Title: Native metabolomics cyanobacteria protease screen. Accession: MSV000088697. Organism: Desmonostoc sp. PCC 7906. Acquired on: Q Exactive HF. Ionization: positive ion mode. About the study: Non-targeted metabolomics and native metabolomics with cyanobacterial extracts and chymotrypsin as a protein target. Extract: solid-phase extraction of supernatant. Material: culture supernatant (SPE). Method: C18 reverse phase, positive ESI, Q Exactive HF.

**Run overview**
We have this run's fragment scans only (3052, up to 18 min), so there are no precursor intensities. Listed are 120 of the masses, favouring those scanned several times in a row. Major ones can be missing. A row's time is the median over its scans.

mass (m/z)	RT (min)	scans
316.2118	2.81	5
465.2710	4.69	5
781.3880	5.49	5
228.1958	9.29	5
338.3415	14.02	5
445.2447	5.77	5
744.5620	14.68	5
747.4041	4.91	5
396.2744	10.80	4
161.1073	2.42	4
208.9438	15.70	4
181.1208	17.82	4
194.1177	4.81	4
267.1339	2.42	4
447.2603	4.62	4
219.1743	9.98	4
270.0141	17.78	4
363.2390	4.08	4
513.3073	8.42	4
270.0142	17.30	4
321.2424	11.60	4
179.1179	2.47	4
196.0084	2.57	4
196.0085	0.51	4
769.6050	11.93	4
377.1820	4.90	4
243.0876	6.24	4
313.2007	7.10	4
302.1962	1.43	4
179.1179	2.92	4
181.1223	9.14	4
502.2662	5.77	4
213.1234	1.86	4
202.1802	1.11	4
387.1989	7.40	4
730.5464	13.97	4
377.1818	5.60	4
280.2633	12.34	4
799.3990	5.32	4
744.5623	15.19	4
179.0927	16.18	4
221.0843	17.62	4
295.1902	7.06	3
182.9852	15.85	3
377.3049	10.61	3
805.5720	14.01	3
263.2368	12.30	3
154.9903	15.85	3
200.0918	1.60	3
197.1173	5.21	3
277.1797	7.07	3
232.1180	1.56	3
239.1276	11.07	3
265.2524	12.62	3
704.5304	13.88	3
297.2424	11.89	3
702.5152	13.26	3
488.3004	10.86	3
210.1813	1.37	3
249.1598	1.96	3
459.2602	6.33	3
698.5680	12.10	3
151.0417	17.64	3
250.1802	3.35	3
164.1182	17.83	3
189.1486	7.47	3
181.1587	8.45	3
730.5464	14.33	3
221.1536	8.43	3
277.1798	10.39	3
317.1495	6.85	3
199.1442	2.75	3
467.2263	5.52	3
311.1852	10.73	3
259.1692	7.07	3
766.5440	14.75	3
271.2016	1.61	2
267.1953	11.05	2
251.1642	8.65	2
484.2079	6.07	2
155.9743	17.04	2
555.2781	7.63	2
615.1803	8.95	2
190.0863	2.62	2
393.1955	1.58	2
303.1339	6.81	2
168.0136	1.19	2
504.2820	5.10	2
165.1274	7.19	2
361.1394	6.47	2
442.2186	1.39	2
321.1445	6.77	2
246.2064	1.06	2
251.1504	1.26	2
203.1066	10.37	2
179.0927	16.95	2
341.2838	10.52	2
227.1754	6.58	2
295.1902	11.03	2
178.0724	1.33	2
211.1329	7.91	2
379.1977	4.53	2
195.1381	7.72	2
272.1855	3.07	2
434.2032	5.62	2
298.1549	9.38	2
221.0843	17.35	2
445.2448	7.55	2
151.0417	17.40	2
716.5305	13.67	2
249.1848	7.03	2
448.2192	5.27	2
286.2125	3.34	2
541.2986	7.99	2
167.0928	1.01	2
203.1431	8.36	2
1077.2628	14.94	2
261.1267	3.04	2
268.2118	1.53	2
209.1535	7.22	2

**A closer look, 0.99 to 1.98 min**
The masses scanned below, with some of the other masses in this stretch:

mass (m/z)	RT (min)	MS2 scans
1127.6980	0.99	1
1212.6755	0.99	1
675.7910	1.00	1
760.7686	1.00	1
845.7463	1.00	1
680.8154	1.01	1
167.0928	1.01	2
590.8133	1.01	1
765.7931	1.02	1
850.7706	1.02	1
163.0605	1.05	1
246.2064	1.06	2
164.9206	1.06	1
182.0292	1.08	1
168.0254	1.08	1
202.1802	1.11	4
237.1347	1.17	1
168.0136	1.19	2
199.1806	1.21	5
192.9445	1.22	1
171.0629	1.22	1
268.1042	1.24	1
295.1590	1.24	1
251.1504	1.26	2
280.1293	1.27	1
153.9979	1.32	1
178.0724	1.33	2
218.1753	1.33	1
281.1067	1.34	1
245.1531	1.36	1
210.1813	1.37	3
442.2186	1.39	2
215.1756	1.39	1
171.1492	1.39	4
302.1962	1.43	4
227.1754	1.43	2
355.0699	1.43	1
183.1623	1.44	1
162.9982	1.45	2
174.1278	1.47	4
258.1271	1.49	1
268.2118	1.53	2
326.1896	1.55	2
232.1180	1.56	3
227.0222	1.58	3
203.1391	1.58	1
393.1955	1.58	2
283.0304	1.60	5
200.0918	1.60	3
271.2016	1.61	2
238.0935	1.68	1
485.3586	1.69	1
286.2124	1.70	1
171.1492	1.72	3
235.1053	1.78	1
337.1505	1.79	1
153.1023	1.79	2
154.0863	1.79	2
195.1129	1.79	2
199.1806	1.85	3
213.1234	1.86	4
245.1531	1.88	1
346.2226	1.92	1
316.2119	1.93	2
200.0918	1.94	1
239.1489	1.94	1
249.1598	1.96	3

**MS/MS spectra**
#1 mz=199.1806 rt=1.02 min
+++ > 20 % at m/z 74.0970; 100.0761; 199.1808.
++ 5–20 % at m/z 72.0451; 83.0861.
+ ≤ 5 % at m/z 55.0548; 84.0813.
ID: C11H23N2O+; most likely C11H22N2O as [M+H]+. No structure assigned.
Candidates for C11H22N2O [M+H]+, with the chance of each: 3-cyclohexyl-1,1-diethylurea, CCN(CC)C(=O)NC1CCCCC1 (0.20); none of these (0.80)

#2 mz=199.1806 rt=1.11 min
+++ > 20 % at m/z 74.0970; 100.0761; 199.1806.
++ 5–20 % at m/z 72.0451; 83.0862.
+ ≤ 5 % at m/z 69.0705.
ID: Assigned product ions: 100.0761 C5H10NO+, 74.0970 C4H12N+. C11H23N2O+; most likely C11H22N2O as [M+H]+. No structure assigned. Likely class: Organic carbonic acids and derivatives.
Candidates for C11H22N2O [M+H]+, with the chance of each: 3-cyclohexyl-1,1-diethylurea, CCN(CC)C(=O)NC1CCCCC1 (0.20); none of these (0.80)

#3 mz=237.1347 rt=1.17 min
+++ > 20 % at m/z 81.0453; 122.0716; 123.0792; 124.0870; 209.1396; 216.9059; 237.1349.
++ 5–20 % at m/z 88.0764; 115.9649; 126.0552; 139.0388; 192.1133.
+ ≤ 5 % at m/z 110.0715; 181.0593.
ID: Neutral losses: CO to 209.1396. C11H17N4O2+; most likely C11H16N4O2 as [M+H]+. No structure assigned.
Candidates for C11H16N4O2 [M+H]+, with the chance of each: CC(=O)C(C)N(C=O)Cc1cnc(C)nc1N (in silico) (0.16); CC(=CCO)N(C=O)Cc1cnc(C)nc1N (in silico) (0.04); none of these (0.80)

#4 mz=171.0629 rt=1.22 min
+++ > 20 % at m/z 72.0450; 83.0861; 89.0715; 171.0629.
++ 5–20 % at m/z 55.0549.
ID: Tentative composition C6H12NaO4+. Much of the strong signal is not assigned to this ion.

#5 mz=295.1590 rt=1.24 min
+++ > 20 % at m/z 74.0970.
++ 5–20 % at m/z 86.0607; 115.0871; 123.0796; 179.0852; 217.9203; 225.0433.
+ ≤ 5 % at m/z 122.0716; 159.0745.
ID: Low-mass fragments fit 115.0871 C5H11N2O+, 86.0607 C4H8NO+, 74.0970 C4H12N+.

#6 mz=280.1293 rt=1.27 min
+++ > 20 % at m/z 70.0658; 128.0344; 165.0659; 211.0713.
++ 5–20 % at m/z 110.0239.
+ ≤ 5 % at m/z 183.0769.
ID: Tentative composition C13H18N3O4+.

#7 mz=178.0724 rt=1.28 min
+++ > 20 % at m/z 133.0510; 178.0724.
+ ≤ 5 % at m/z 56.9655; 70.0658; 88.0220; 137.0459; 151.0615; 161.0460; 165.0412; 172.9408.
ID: C7H8N5O+; most likely C7H7N5O as [M+H]+. No structure assigned.
Candidates for C7H7N5O [M+H]+, with the chance of each: 2-Amino-4-hydroxypteridine, Cc1cnc2[nH]c(=N)nc(O)c2n1 (0.10); 2-(methylamino)-1H-pteridin-4-one, CNc1nc(=O)c2nccnc2[nH]1 (0.05); none of these (0.85)

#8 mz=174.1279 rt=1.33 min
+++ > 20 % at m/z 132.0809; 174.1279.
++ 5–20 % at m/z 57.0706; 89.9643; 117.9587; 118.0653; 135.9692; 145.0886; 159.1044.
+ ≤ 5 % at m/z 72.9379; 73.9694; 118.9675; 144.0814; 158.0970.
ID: Neutral losses: C3H6 to 132.0809, C4H8 to 118.0653. Tentatively 2,2,4-Trimethyl-1,2-dihydroquinoline, CC1=CC(C)(C)Nc2ccccc21 (C12H15N, [M+H]+).
Candidates for C12H15N [M+H]+, with the chance of each: 2,2,4-Trimethyl-1,2-dihydroquinoline, CC1=CC(C)(C)Nc2ccccc21 (0.64); 3-tert-butyl-1H-indole, CC(C)(C)c1c[nH]c2ccccc12 (0.06); 2-tert-butyl-3H-indole, CC(C)(C)C1=Nc2ccccc2C1 (0.04); none of these (0.26)

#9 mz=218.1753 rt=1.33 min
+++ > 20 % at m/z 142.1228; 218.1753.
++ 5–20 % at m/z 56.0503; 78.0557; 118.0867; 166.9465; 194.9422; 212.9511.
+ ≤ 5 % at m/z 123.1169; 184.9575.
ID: Ion formula C11H24NO3+; adduct and structure open.

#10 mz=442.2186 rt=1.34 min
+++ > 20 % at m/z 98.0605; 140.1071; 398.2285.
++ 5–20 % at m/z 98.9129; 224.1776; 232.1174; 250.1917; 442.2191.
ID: Low-mass fragments fit 140.1071 C8H14NO+, 98.0605 C5H8NO+. Formula candidates: C20H32N3O8+, score 0.39.

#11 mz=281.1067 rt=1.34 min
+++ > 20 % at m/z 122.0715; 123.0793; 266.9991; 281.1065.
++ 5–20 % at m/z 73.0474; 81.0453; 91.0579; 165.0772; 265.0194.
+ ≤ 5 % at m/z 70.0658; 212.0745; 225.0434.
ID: Tentative composition C12H17N4O2S+.
Candidates for C12H16N4O2S [M+H]+, with the chance of each: Cc1ncc(Cn2c(C)c(CCO)sc2=O)c(N)n1 (0.44); none of these (0.56)

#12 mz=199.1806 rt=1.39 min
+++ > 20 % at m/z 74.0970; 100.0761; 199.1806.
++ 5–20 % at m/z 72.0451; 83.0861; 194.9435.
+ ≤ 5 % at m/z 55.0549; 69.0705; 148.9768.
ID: C11H23N2O+; most likely C11H22N2O as [M+H]+. No structure assigned.
Candidates for C11H22N2O [M+H]+, with the chance of each: 3-cyclohexyl-1,1-diethylurea, CCN(CC)C(=O)NC1CCCCC1 (0.20); none of these (0.80)

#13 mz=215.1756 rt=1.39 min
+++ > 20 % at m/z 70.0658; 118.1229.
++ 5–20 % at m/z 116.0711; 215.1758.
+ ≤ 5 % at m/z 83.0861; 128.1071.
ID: C11H23N2O2+; most likely C11H22N2O2 as [M+H]+. No structure assigned. Likely class: Carboxylic acids and derivatives.
Candidates for C11H22N2O2 [M+H]+, with the chance of each: N-(1-hydroxy-4-methylpentan-2-yl)pyrrolidine-2-carboxamide, CC(C)CC(CO)NC(=O)C1CCCN1 (0.10); none of these (0.90)

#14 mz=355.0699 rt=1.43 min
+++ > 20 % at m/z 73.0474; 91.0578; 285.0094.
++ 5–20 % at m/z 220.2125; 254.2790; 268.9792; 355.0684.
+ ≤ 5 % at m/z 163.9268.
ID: Reads as siloxane background ion.

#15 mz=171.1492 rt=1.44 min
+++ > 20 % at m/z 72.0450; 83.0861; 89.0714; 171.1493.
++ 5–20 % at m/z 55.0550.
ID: C9H19N2O+; most likely C9H18N2O as [M+H]+. No structure assigned.
Candidates for C9H18N2O [M+H]+, with the chance of each: 3-Cyclohexyl-1,1-dimethylurea, CN(C)C(=O)NC1CCCCC1 (0.28); none of these (0.72)

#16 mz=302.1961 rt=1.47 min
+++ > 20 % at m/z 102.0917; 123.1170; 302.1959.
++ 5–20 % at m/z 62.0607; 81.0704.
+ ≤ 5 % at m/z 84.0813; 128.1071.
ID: Tentatively CC1(C)CC(OC(=O)CCC(=O)O)CC(C)(C)N1CCO (C15H27NO5, [M+H]+).
Candidates for C15H27NO5 [M+H]+, with the chance of each: CC1(C)CC(OC(=O)CCC(=O)O)CC(C)(C)N1CCO (0.65); CC1(C)CC(O)CC(C)(C)N1CCOC(=O)CCC(=O)O (0.05); CCON1C(C)(C)CC(OC(=O)CCC(=O)O)CC1(C)C (0.04); CC(O)N1C(C)(C)CC(OC(=O)CCC(=O)O)CC1(C)C (0.03); none of these (0.23)

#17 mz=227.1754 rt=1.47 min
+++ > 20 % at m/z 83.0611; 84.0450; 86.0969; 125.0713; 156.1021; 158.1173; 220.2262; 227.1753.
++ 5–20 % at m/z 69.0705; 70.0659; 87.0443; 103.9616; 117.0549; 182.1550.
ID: Neutral losses: CH3NO to 182.1550. Assigned product ions: 158.1173 C8H16NO2+, 125.0713 C6H9N2O+. Tentative composition C12H23N2O2+.

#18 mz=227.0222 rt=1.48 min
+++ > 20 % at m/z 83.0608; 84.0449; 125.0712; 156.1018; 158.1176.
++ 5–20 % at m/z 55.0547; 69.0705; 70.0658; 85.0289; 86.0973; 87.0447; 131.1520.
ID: Reads as inorganic or metal-containing ion. A better scan would help confirm this.

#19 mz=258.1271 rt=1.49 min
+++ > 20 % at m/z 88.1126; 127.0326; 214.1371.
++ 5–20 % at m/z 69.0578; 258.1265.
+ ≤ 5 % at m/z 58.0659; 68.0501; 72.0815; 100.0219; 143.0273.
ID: Neutral losses: CO2 to 214.1371. Low-mass fragments fit 88.1126 C5H14N+.

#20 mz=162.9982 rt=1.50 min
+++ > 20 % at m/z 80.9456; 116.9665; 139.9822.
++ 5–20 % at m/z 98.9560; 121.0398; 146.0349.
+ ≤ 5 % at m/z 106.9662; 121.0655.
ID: Reads as inorganic or metal-containing ion.

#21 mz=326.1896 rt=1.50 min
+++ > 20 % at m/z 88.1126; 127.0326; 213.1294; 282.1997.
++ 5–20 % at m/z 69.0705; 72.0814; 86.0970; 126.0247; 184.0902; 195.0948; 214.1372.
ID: Neutral losses: CO2 to 282.1997. Low-mass fragments fit 88.1126 C5H14N+, 86.0970 C5H12N+, 72.0814 C4H10N+, 69.0705 C5H9+. Formula candidates: C16H28N3O2S+, score 0.77. Top candidate: [M+H]+ of C16H27N3O2S.

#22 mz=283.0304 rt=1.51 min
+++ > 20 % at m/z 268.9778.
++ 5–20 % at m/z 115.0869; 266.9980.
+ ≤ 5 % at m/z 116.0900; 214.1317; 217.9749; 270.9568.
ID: Reads as inorganic or metal-containing ion.

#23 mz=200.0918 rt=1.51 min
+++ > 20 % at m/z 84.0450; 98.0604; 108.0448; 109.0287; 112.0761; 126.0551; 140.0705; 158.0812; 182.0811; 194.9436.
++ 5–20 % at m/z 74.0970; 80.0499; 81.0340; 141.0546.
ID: Ion formula C9H14NO4+; adduct and structure open.

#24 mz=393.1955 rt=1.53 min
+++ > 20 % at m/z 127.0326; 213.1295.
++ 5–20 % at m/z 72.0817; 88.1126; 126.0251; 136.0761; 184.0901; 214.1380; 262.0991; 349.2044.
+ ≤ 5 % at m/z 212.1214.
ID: Low-mass fragments fit 136.0761 C8H10NO+, 88.1126 C5H14N+. Formula candidates: C19H29N4O3S+, score 0.24.

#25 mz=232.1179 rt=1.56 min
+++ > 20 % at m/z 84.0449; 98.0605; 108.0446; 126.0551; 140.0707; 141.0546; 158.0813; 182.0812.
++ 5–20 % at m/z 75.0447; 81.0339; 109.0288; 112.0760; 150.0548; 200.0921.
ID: Ion formula C10H18NO5+; adduct and structure open.

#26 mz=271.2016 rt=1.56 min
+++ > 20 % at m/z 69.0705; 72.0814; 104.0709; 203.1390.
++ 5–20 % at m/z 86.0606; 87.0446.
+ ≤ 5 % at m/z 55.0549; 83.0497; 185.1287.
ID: Tentative composition C14H27N2O3+.

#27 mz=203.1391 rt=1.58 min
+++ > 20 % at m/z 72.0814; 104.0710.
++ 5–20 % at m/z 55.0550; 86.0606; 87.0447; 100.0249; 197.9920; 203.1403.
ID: Assigned product ions: 104.0710 C4H10NO2+, 72.0814 C4H10N+. C9H19N2O3+; most likely C9H18N2O3 as [M+H]+. No structure assigned.
Candidates for C9H18N2O3 [M+H]+, with the chance of each: 4-[[(2S)-2-amino-3-methylbutanoyl]amino]butanoic acid, CC(C)C(N)C(=O)NCCCC(=O)O (in silico) (0.13); none of these (0.87)

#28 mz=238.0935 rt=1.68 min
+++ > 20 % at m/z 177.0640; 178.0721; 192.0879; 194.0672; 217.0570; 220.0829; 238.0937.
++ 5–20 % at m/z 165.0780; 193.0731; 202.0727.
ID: Level 2: Biopterin | C9H11N5O3 | [M+H]+ | CC(O)C(O)c1cnc2[nH]c(N)nc(=O)c2n1

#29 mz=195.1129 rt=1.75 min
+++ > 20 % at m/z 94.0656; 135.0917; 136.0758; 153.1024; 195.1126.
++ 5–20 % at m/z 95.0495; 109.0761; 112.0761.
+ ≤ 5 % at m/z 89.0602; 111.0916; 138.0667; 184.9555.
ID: Fragments: 153.1024 C8H13N2O+, 136.0758 C8H10NO+, 135.0917 C8H11N2+, 94.0656 C6H8N+. Ion formula C10H15N2O2+; adduct and structure open.

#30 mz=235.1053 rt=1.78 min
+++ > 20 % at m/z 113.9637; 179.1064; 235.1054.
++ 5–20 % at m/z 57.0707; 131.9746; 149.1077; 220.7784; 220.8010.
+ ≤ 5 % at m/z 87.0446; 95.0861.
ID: Ion formula C10H16N2NaO3+; adduct and structure open. Another ion of the same compound would help confirm this.

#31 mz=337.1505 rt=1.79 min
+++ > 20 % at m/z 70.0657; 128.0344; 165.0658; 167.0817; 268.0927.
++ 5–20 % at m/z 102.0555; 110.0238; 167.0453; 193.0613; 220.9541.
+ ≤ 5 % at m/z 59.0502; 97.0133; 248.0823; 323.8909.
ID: Formula candidates: C15H21N4O5+, score 0.78. Top candidate: [M+H]+ of C15H20N4O5. Under C15H21N4O5+: assigned product ions: 268.0927 C11H14N3O5+, 165.0658 C8H9N2O2+, 70.0657 C4H8N+.

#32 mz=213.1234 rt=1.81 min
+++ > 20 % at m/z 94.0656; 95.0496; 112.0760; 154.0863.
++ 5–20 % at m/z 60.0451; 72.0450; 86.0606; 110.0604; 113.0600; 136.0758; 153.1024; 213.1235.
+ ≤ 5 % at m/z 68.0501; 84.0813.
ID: Ion formula C10H17N2O3+; adduct and structure open.

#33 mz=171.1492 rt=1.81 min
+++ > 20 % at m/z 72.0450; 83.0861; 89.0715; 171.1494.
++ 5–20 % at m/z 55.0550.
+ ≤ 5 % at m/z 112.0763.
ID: Assigned product ions: 89.0715 C3H9N2O+, 72.0450 C3H6NO+. C9H19N2O+; most likely C9H18N2O as [M+H]+. No structure assigned.
Candidates for C9H18N2O [M+H]+, with the chance of each: 3-Cyclohexyl-1,1-dimethylurea, CN(C)C(=O)NC1CCCCC1 (0.28); none of these (0.72)

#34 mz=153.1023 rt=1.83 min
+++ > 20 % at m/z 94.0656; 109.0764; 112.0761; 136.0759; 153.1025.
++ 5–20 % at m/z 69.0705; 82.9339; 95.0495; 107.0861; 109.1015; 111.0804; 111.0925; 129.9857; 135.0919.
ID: Fragment formulas: 136.0759 C8H10NO+, 112.0761 C6H10NO+, 109.0764 C6H9N2+, 95.0495 C6H7O+, 94.0656 C6H8N+, 69.0705 C5H9+. Ion formula C8H13N2O+; adduct and structure open.

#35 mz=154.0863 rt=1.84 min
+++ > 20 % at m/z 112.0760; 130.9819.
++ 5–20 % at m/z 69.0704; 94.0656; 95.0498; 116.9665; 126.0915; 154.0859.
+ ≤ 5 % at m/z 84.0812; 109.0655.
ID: Fragment formulas: 112.0760 C6H10NO+, 94.0656 C6H8N+. Ion formula C8H12NO2+; adduct and structure open.

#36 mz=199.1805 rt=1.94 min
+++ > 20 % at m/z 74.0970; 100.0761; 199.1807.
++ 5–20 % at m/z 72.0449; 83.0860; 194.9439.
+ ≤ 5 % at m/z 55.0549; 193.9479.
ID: C11H23N2O+; most likely C11H22N2O as [M+H]+. No structure assigned.
Candidates for C11H22N2O [M+H]+, with the chance of each: 3-cyclohexyl-1,1-diethylurea, CCN(CC)C(=O)NC1CCCCC1 (0.20); none of these (0.80)

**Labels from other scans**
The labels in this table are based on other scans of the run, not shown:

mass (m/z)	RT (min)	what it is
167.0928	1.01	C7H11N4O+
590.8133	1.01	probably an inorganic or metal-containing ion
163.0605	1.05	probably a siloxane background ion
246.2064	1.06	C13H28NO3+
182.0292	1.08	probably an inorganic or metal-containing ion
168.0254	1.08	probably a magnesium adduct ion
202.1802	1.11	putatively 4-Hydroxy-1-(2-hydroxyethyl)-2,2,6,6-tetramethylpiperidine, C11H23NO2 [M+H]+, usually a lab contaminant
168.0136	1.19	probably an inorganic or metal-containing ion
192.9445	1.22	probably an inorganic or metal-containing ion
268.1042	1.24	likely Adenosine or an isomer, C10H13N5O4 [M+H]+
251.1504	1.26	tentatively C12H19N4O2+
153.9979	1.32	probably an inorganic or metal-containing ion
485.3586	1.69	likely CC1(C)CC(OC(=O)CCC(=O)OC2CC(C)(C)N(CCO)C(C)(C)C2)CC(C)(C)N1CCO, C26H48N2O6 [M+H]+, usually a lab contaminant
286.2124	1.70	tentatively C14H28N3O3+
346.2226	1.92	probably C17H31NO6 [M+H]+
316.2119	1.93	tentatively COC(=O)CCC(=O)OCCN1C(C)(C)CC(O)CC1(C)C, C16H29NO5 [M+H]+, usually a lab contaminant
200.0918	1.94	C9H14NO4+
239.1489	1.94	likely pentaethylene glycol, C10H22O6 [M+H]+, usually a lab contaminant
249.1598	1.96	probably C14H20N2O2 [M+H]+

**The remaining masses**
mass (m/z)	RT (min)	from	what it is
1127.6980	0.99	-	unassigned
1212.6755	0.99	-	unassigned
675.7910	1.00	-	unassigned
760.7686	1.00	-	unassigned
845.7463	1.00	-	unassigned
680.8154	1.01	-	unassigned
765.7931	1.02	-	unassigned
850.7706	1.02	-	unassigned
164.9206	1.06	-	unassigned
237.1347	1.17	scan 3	probably C11H16N4O2 [M+H]+
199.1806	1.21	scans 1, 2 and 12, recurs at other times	probably C11H22N2O [M+H]+ (perhaps background, or a peak's tail)
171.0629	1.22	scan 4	tentatively C6H12NaO4+ (the spectrum may be mixed)
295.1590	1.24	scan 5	unassigned
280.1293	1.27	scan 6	tentatively C13H18N3O4+
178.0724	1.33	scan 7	probably C7H7N5O [M+H]+
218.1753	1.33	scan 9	C11H24NO3+
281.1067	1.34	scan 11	tentatively C12H17N4O2S+
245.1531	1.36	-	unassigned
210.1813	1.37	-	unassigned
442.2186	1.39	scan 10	unassigned
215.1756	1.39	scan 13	probably C11H22N2O2 [M+H]+
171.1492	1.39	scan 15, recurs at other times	probably C9H18N2O [M+H]+ (perhaps background, or a peak's tail)
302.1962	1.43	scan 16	tentatively CC1(C)CC(OC(=O)CCC(=O)O)CC(C)(C)N1CCO, C15H27NO5 [M+H]+, usually a lab contaminant
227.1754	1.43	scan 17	tentatively C12H23N2O2+
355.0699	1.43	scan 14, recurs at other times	probably a siloxane background ion (perhaps background, or a peak's tail)
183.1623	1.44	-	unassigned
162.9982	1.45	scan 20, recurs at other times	probably an inorganic or metal-containing ion (perhaps background, or a peak's tail)
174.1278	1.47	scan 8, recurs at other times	tentatively 2,2,4-Trimethyl-1,2-dihydroquinoline, C12H15N [M+H]+, usually a lab contaminant (perhaps background, or a peak's tail)
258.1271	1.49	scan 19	unassigned
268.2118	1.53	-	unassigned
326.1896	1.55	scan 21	unassigned
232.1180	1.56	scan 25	C10H18NO5+
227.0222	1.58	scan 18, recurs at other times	probably an inorganic or metal-containing ion (perhaps background, or a peak's tail)
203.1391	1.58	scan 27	probably C9H18N2O3 [M+H]+
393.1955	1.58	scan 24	unassigned
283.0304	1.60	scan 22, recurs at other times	probably an inorganic or metal-containing ion (perhaps background, or a peak's tail)
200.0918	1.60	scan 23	C9H14NO4+
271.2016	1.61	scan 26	tentatively C14H27N2O3+
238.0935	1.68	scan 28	putatively Biopterin, C9H11N5O3 [M+H]+
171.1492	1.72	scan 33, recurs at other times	probably C9H18N2O [M+H]+ (perhaps background, or a peak's tail)
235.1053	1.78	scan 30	probably C10H16N2NaO3+
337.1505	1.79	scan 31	unassigned
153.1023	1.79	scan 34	C8H13N2O+
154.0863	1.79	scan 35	C8H12NO2+
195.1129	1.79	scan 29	C10H15N2O2+
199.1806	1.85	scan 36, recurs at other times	probably C11H22N2O [M+H]+ (perhaps background, or a peak's tail)
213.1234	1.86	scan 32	C10H17N2O3+
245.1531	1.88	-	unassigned